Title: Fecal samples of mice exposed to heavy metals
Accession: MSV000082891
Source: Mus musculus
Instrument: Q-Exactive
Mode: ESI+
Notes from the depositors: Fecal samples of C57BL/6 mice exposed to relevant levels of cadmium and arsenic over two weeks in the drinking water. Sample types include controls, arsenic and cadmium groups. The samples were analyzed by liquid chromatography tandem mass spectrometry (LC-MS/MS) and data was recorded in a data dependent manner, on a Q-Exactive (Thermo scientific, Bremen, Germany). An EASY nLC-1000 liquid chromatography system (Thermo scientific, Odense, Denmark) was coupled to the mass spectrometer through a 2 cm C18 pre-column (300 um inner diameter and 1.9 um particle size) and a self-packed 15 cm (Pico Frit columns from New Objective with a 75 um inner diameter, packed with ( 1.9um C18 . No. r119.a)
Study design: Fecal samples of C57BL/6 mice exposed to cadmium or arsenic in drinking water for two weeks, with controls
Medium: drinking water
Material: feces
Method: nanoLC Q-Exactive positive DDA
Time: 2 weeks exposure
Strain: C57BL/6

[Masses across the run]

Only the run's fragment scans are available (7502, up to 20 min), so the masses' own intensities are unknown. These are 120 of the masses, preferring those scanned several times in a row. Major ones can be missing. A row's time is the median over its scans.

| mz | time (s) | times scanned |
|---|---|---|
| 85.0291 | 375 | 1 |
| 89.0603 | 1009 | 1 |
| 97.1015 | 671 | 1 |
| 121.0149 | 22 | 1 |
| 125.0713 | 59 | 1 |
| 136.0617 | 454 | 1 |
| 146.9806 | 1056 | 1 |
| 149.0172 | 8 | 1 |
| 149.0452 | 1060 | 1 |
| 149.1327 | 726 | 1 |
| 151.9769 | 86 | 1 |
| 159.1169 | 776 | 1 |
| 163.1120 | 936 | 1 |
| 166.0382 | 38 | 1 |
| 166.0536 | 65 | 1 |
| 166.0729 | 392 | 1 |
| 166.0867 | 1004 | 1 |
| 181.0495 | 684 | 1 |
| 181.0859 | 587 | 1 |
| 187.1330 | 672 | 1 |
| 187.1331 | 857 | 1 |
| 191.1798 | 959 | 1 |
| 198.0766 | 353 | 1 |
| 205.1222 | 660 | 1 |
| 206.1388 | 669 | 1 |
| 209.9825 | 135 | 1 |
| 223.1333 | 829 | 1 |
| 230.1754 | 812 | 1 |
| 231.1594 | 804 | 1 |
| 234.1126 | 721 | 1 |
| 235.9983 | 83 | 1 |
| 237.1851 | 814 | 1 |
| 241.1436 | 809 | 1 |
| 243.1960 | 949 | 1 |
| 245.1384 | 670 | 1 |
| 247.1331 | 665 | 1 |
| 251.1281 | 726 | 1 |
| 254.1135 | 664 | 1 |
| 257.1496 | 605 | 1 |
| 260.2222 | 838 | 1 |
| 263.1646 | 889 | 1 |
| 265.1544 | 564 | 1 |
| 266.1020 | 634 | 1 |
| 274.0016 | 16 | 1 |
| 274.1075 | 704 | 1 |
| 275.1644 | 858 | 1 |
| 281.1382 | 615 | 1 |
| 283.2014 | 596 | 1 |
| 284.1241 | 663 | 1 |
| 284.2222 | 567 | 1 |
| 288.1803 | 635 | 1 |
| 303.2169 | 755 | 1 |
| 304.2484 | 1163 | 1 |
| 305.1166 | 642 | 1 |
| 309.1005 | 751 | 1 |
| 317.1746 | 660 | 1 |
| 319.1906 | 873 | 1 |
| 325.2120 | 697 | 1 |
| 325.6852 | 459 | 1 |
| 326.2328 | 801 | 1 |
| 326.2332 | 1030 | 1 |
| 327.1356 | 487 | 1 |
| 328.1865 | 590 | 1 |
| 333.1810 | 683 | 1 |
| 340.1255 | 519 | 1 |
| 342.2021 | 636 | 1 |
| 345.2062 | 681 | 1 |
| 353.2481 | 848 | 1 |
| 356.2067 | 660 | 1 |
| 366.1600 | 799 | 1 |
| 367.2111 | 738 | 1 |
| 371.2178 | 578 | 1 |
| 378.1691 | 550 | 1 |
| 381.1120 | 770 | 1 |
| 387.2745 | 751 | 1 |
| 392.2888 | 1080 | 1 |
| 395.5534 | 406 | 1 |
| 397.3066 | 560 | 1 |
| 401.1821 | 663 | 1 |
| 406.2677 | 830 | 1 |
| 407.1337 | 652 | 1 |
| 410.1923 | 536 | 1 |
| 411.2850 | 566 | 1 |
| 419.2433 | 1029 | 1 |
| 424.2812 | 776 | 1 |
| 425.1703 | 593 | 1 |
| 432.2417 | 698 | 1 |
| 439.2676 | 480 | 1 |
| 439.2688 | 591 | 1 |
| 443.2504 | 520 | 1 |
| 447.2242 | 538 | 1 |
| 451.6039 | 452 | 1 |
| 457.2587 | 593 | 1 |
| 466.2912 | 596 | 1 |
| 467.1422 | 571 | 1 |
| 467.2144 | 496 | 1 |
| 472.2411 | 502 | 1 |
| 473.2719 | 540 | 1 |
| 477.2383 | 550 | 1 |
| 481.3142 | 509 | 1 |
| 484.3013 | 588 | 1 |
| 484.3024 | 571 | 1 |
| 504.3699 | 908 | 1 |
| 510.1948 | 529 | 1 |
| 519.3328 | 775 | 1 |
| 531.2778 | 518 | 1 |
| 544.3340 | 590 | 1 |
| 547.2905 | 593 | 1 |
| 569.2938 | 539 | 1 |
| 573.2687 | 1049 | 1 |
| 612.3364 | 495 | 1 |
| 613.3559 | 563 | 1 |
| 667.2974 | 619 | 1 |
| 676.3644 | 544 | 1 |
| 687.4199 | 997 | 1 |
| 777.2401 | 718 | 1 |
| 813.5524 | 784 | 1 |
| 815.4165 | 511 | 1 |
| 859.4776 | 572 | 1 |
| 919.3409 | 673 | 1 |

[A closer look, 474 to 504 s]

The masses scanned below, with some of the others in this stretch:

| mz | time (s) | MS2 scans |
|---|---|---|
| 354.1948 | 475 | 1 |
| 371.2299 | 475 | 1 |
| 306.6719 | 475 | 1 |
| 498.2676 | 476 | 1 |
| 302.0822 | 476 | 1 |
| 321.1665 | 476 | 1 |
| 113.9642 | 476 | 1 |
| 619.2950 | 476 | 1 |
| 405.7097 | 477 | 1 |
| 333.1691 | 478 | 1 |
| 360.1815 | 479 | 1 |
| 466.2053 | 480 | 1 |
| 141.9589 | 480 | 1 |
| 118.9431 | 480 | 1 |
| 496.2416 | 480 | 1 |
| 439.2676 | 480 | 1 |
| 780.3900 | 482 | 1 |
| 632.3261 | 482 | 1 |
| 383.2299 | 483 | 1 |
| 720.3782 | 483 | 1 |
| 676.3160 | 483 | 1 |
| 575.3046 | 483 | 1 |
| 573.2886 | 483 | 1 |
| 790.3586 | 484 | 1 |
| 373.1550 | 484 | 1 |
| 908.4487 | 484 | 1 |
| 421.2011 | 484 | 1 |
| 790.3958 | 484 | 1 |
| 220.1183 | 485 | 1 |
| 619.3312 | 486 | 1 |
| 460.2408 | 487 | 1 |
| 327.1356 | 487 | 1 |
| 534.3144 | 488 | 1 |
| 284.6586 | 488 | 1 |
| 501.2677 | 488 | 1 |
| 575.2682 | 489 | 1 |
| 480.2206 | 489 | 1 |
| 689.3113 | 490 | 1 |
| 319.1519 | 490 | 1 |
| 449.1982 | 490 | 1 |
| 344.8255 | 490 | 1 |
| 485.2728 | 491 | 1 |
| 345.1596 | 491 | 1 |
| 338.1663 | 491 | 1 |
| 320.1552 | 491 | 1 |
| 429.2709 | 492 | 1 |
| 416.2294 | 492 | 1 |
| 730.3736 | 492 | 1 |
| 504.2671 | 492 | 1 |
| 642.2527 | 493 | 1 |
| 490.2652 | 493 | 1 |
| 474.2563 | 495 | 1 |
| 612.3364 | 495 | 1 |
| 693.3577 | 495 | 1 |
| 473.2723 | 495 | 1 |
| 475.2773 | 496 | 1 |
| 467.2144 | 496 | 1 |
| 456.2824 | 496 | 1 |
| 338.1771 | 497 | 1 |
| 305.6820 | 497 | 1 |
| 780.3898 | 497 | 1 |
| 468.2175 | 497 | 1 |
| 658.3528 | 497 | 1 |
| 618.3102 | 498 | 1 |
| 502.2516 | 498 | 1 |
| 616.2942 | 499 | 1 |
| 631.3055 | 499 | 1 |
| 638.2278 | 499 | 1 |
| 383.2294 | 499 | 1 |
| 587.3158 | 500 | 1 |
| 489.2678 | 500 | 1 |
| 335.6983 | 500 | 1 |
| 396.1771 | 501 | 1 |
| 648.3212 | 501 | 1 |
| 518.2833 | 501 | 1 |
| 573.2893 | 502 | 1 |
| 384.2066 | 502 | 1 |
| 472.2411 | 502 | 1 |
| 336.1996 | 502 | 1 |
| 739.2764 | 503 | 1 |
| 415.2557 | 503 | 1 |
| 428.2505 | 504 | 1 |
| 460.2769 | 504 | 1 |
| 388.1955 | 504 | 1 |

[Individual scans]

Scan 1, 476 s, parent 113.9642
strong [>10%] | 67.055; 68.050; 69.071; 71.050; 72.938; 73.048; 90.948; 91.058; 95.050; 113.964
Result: Likely iron adduct ion: FeC2H4NO+. A better scan would help confirm this. (p = 0.95)

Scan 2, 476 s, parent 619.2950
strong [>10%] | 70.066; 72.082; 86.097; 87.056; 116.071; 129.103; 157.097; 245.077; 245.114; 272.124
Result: Likely formula C25H42N6O12 ([M+H]+, ion C25H43N6O12+). (p = 0.91).
Annotated peaks: 272.124 C11H18N3O5+; 245.114 C10H17N2O5+; 245.077 C9H13N2O6+; 157.097 C7H13N2O2+; 129.103 C6H13N2O+; 116.071 C5H10NO2+; 87.056 C3H7N2O+; 86.097 C5H12N+; 72.082 C4H10N+; 70.066 C4H8N+

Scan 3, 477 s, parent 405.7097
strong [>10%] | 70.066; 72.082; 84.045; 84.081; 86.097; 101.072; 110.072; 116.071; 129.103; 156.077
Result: Low-mass fragments fit 156.077 C6H10N3O2+, 116.071 C5H10NO2+, 110.072 C5H8N3+, 101.072 C4H9N2O+, 86.097 C5H12N+, 84.081 C5H10N+, 84.045 C4H6NO+, 72.082 C4H10N+, 70.066 C4H8N+.

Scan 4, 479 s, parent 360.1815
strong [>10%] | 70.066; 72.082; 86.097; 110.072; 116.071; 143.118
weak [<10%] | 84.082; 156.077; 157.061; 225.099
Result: Low-mass fragments fit 157.061 C6H9N2O3+, 156.077 C6H10N3O2+, 116.071 C5H10NO2+, 110.072 C5H8N3+, 86.097 C5H12N+, 84.082 C5H10N+, 72.082 C4H10N+, 70.066 C4H8N+.

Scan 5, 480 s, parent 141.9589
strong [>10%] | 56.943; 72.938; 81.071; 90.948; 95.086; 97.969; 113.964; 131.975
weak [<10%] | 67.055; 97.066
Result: Likely iron adduct ion: FeC3H4NO2+. (p = 0.97)

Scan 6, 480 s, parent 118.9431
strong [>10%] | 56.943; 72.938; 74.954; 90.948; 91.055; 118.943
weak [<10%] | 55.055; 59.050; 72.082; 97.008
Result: Likely iron adduct ion: FeCH3O3+. (p = 0.97)

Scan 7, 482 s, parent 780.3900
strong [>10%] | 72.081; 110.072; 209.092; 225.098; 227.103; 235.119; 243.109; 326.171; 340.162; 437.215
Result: Ion formula probably C34H54N9O12+. (p = 0.69).
Annotated peaks: 209.092 C10H13N2O3+; 110.072 C5H8N3+; 72.081 C4H10N+
Structure candidates for C34H53N9O12 [M+H]+, most likely first: CC(=O)NC(C(=O)NC(C(=O)NC(C(=O)N1CCCC1C(=O)N1CCCC1C(=O)NC(Cc1cnc[nH]1)C(=O)NC(CO)C(=O)O)C(C)C)C(C)O)C(C)O (in silico) 0.16; none of these 0.84

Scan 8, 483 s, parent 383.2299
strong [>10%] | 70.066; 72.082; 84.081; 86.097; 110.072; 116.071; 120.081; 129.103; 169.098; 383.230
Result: Likely formula C18H30N4O5 ([M+H]+, ion C18H31N4O5+). (p = 0.78).
Annotated peaks: 383.230 C18H31N4O5+ precursor; 169.098 C8H13N2O2+; 129.103 C6H13N2O+; 120.081 C8H10N+; 116.071 C5H10NO2+; 110.072 C5H8N3+; 86.097 C5H12N+; 84.081 C5H10N+; 72.082 C4H10N+; 70.066 C4H8N+

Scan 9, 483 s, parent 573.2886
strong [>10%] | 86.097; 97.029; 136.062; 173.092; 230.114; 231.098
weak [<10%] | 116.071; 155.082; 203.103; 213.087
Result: Low-mass fragments fit 173.092 C7H13N2O3+, 97.029 C5H5O2+, 86.097 C5H12N+. Candidate ion formulas, none certain: C24H41N6O10+, score 0.08.

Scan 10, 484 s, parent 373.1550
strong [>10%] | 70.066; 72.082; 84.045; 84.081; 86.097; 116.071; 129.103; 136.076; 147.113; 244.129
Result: Low-mass fragments fit 147.113 C6H15N2O2+, 116.071 C5H10NO2+, 86.097 C5H12N+, 84.081 C5H10N+, 84.045 C4H6NO+, 72.082 C4H10N+, 70.066 C4H8N+. Candidate ion formulas, none certain: C15H25N4O5S+, score 0.11.

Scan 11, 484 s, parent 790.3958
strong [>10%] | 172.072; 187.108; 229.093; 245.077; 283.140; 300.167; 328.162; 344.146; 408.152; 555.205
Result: Low-mass fragments fit 172.072 C6H10N3O3+.

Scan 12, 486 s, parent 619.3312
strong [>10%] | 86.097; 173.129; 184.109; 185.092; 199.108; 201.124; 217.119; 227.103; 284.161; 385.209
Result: Ion formula probably C26H47N6O11+. A better scan would help confirm this. (p = 0.66).
Annotated peaks: 284.161 C13H22N3O4+; 227.103 C10H15N2O4+; 217.119 C9H17N2O4+; 201.124 C9H17N2O3+; 199.108 C9H15N2O3+; 185.092 C8H13N2O3+; 184.109 C8H14N3O2+; 173.129 C8H17N2O2+; 86.097 C5H12N+

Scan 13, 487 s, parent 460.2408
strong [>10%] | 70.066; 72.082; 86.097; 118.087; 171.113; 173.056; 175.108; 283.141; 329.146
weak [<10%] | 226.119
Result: Ion formula probably C19H34N5O8+. This spectrum alone may not be enough to confirm it. (p = 0.70).
Annotated peaks: 329.146 C13H21N4O6+; 226.119 C10H16N3O3+; 175.108 C7H15N2O3+; 173.056 C6H9N2O4+; 171.113 C8H15N2O2+; 118.087 C5H12NO2+; 86.097 C5H12N+; 72.082 C4H10N+; 70.066 C4H8N+

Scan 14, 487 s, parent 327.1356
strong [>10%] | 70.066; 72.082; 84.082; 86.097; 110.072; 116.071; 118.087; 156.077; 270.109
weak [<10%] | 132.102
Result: Low-mass fragments fit 118.087 C5H12NO2+, 116.071 C5H10NO2+, 86.097 C5H12N+, 84.082 C5H10N+, 72.082 C4H10N+, 70.066 C4H8N+.

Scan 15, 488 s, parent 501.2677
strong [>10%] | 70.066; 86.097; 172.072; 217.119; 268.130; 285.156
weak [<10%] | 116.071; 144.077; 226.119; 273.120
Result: Low-mass fragments fit 172.072 C6H10N3O3+, 144.077 C5H10N3O2+, 116.071 C5H10NO2+, 86.097 C5H12N+, 70.066 C4H8N+.

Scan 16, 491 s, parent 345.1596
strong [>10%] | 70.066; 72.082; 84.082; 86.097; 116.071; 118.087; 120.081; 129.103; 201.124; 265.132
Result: Low-mass fragments fit 120.081 C8H10N+, 118.087 C5H12NO2+, 116.071 C5H10NO2+, 86.097 C5H12N+, 84.082 C5H10N+, 72.082 C4H10N+, 70.066 C4H8N+. Candidate ion formulas, none certain: C14H25N4O4S+, score 0.13.

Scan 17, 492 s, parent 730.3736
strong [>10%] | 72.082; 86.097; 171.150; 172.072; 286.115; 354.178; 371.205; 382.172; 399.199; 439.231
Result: Low-mass fragments fit 172.072 C6H10N3O3+, 86.097 C5H12N+, 72.082 C4H10N+.

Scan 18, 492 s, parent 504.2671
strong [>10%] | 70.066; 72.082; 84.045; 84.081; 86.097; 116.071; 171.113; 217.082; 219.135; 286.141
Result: Ion formula probably C21H38N5O9+. (p = 0.59).
Annotated peaks: 286.141 C12H20N3O5+; 219.135 C9H19N2O4+; 217.082 C8H13N2O5+; 171.113 C8H15N2O2+; 116.071 C5H10NO2+; 86.097 C5H12N+; 84.081 C5H10N+; 84.045 C4H6NO+; 72.082 C4H10N+; 70.066 C4H8N+

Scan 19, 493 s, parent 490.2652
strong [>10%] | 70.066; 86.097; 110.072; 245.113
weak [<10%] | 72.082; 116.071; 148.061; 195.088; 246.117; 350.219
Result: Low-mass fragments fit 110.072 C5H8N3+, 86.097 C5H12N+, 72.082 C4H10N+, 70.066 C4H8N+.

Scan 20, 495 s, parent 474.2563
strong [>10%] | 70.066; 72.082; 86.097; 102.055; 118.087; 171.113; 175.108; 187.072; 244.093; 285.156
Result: Ion formula probably C20H36N5O8+. (p = 0.80).
Annotated peaks: 244.093 C9H14N3O5+; 187.072 C7H11N2O4+; 175.108 C7H15N2O3+; 171.113 C8H15N2O2+; 118.087 C5H12NO2+; 102.055 C4H8NO2+; 86.097 C5H12N+; 72.082 C4H10N+; 70.066 C4H8N+

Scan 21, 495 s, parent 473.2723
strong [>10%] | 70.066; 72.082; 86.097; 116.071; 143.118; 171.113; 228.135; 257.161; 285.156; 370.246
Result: Likely formula C20H36N6O7 ([M+H]+, ion C20H37N6O7+). A better scan would help confirm this. (p = 0.71).
Annotated peaks: 370.246 C17H32N5O4+; 285.156 C12H21N4O4+; 257.161 C11H21N4O3+; 228.135 C10H18N3O3+; 171.113 C8H15N2O2+; 143.118 C7H15N2O+; 116.071 C5H10NO2+; 86.097 C5H12N+; 72.082 C4H10N+; 70.066 C4H8N+

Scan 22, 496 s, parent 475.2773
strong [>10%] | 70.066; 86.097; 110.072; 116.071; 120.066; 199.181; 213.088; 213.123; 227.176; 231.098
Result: Tentatively CCC(C)C(N)C(=O)NC(CC(C)C)C(=O)NC(C(=O)NC(CCC(=O)O)C(=O)O)C(C)O or a related isomer (C21H38N4O8, [M+H]+). (p = 0.51).
Annotated peaks: 231.098 C9H15N2O5+; 227.176 C12H23N2O2+; 213.088 C9H13N2O4+; 199.181 C11H23N2O+; 120.066 C4H10NO3+; 116.071 C5H10NO2+; 110.072 C5H8N3+; 86.097 C5H12N+; 70.066 C4H8N+

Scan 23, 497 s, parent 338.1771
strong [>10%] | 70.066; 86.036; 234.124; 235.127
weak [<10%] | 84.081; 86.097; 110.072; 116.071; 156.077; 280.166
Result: Low-mass fragments fit 116.071 C5H10NO2+, 110.072 C5H8N3+, 86.097 C5H12N+, 84.081 C5H10N+, 70.066 C4H8N+.

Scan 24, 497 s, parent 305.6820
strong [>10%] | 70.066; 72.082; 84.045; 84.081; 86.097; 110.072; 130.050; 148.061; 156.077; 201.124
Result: Low-mass fragments fit 86.097 C5H12N+, 84.081 C5H10N+, 84.045 C4H6NO+, 72.082 C4H10N+, 70.066 C4H8N+.

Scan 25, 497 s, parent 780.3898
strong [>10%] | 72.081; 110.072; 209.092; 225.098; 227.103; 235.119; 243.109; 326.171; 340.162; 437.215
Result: Ion formula probably C34H54N9O12+. (p = 0.69).
Annotated peaks: 209.092 C10H13N2O3+; 110.072 C5H8N3+; 72.081 C4H10N+
Structure candidates for C34H53N9O12 [M+H]+, most likely first: CC(=O)NC(C(=O)NC(C(=O)NC(C(=O)N1CCCC1C(=O)N1CCCC1C(=O)NC(Cc1cnc[nH]1)C(=O)NC(CO)C(=O)O)C(C)C)C(C)O)C(C)O (in silico) 0.16; none of these 0.84

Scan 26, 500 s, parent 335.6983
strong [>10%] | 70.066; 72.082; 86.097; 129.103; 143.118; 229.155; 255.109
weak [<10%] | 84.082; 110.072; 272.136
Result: Low-mass fragments fit 86.097 C5H12N+, 84.082 C5H10N+, 72.082 C4H10N+, 70.066 C4H8N+.

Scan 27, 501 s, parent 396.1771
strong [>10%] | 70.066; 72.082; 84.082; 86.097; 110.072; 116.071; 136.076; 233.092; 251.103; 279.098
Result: Low-mass fragments fit 116.071 C5H10NO2+, 110.072 C5H8N3+, 86.097 C5H12N+, 84.082 C5H10N+, 72.082 C4H10N+, 70.066 C4H8N+. Candidate ion formulas, none certain: C18H26N3O7+, score 0.38.

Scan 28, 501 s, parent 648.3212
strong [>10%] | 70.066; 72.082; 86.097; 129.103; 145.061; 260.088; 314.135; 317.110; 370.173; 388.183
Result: Ion formula probably C26H46N7O12+. This ion alone may not settle the call. (p = 0.58).
Annotated peaks: 314.135 C13H20N3O6+; 260.088 C9H14N3O6+; 145.061 C5H9N2O3+; 129.103 C6H13N2O+; 86.097 C5H12N+; 72.082 C4H10N+; 70.066 C4H8N+

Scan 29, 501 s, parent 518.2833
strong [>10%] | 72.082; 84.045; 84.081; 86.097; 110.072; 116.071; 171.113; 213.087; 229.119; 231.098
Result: Likely formula C22H39N5O9 ([M+H]+, ion C22H40N5O9+). A better scan would help confirm this. (p = 0.85).
Annotated peaks: 231.098 C9H15N2O5+; 229.119 C10H17N2O4+; 213.087 C9H13N2O4+; 171.113 C8H15N2O2+; 116.071 C5H10NO2+; 110.072 C5H8N3+; 86.097 C5H12N+; 84.081 C5H10N+; 84.045 C4H6NO+; 72.082 C4H10N+

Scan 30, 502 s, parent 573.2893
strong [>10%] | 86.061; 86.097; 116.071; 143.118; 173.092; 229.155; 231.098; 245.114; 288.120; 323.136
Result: Ion formula probably C24H41N6O10+. This ion alone may not settle the call. (p = 0.67).
Annotated peaks: 288.120 C11H18N3O6+; 245.114 C10H17N2O5+; 231.098 C9H15N2O5+; 229.155 C11H21N2O3+; 173.092 C7H13N2O3+; 143.118 C7H15N2O+; 116.071 C5H10NO2+; 86.097 C5H12N+; 86.061 C4H8NO+

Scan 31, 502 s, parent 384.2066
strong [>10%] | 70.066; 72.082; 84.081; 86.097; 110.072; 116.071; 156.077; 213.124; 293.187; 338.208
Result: Low-mass fragments fit 156.077 C6H10N3O2+, 116.071 C5H10NO2+, 110.072 C5H8N3+, 86.097 C5H12N+, 84.081 C5H10N+, 72.082 C4H10N+, 70.066 C4H8N+. Candidate ion formulas, none certain: C17H30N5O3S+, score 0.09.

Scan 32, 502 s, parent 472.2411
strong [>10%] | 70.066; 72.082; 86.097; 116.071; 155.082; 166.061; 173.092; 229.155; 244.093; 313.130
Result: Likely formula C20H33N5O8 ([M+H]+, ion C20H34N5O8+). A better scan would help confirm this. (p = 0.92).
Annotated peaks: 313.130 C15H21O7+; 244.093 C9H14N3O5+; 229.155 C11H21N2O3+; 173.092 C7H13N2O3+; 166.061 C7H8N3O2+; 155.082 C7H11N2O2+; 116.071 C5H10NO2+; 86.097 C5H12N+; 72.082 C4H10N+; 70.066 C4H8N+

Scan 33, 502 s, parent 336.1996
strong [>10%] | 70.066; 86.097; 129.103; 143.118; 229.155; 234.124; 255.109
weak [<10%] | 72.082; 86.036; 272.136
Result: Low-mass fragments fit 86.097 C5H12N+, 72.082 C4H10N+, 70.066 C4H8N+.

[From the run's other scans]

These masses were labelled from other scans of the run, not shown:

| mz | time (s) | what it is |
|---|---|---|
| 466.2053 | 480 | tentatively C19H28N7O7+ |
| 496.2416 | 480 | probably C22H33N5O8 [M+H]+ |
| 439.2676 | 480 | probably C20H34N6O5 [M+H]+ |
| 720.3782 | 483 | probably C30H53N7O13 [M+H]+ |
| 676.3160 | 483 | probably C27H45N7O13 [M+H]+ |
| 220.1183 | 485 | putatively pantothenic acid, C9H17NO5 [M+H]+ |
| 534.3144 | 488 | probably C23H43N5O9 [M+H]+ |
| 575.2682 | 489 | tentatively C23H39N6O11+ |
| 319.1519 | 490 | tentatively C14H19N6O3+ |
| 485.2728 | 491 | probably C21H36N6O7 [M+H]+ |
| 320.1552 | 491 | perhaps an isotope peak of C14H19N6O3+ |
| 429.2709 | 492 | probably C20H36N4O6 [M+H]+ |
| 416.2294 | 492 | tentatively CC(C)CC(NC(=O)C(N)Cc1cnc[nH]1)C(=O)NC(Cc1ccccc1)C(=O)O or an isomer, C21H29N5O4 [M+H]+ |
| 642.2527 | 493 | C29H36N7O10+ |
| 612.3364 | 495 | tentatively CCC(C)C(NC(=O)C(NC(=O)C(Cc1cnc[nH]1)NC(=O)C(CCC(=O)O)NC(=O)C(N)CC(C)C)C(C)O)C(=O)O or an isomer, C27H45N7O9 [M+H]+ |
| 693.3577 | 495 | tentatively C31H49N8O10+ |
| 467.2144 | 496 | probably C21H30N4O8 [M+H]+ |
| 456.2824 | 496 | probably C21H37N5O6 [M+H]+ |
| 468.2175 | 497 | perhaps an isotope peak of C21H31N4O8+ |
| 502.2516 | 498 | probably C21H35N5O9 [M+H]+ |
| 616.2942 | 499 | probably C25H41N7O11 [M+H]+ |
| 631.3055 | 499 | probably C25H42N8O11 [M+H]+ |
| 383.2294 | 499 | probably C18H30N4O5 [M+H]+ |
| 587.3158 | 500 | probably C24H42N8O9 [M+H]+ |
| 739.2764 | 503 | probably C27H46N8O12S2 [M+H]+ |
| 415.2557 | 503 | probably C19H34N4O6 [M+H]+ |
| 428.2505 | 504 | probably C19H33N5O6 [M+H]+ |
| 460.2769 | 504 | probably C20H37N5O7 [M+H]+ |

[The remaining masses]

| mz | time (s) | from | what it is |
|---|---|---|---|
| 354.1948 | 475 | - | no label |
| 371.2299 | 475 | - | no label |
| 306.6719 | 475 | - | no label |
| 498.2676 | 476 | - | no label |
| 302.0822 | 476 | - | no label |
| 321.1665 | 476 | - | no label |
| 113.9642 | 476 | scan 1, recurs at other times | probably an iron adduct ion (perhaps background, or a peak's tail) |
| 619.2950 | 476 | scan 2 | probably C25H42N6O12 [M+H]+ |
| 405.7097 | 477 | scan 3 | no label |
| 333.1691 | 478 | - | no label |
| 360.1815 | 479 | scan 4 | no label |
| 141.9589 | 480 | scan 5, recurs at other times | probably an iron adduct ion (perhaps background, or a peak's tail) |
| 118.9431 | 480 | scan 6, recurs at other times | probably an iron adduct ion (perhaps background, or a peak's tail) |
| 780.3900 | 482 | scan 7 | tentatively C34H54N9O12+ |
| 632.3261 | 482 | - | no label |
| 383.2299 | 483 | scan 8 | probably C18H30N4O5 [M+H]+ |
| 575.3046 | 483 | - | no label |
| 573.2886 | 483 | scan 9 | no label |
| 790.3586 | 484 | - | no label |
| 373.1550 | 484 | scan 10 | no label |
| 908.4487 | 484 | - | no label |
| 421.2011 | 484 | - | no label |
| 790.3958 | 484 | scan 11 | no label |
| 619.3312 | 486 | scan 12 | tentatively C26H47N6O11+ |
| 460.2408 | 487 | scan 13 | tentatively C19H34N5O8+ |
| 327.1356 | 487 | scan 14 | no label |
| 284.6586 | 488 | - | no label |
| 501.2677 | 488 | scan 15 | no label |
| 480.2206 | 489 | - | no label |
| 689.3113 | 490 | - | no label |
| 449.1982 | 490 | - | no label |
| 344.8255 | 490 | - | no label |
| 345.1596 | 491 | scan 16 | no label |
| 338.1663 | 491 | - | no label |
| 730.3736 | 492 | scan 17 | no label |
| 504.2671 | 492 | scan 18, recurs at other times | tentatively C21H38N5O9+ (perhaps background, or a peak's tail) |
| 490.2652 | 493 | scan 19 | no label |
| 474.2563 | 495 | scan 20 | tentatively C20H36N5O8+ |
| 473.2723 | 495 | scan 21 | probably C20H36N6O7 [M+H]+ |
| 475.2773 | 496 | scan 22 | tentatively CCC(C)C(N)C(=O)NC(CC(C)C)C(=O)NC(C(=O)NC(CCC(=O)O)C(=O)O)C(C)O or an isomer, C21H38N4O8 [M+H]+ |
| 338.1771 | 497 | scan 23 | no label |
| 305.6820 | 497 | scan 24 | no label |
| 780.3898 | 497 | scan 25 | tentatively C34H54N9O12+ |
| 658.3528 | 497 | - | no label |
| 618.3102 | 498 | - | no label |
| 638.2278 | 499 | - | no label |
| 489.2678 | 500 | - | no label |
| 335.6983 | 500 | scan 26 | no label |
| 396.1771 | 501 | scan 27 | no label |
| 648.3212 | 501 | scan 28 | tentatively C26H46N7O12+ |
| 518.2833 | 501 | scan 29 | probably C22H39N5O9 [M+H]+ |
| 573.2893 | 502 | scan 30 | tentatively C24H41N6O10+ |
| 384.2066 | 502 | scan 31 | no label |
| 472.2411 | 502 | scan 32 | probably C20H33N5O8 [M+H]+ |
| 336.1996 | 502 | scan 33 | no label |
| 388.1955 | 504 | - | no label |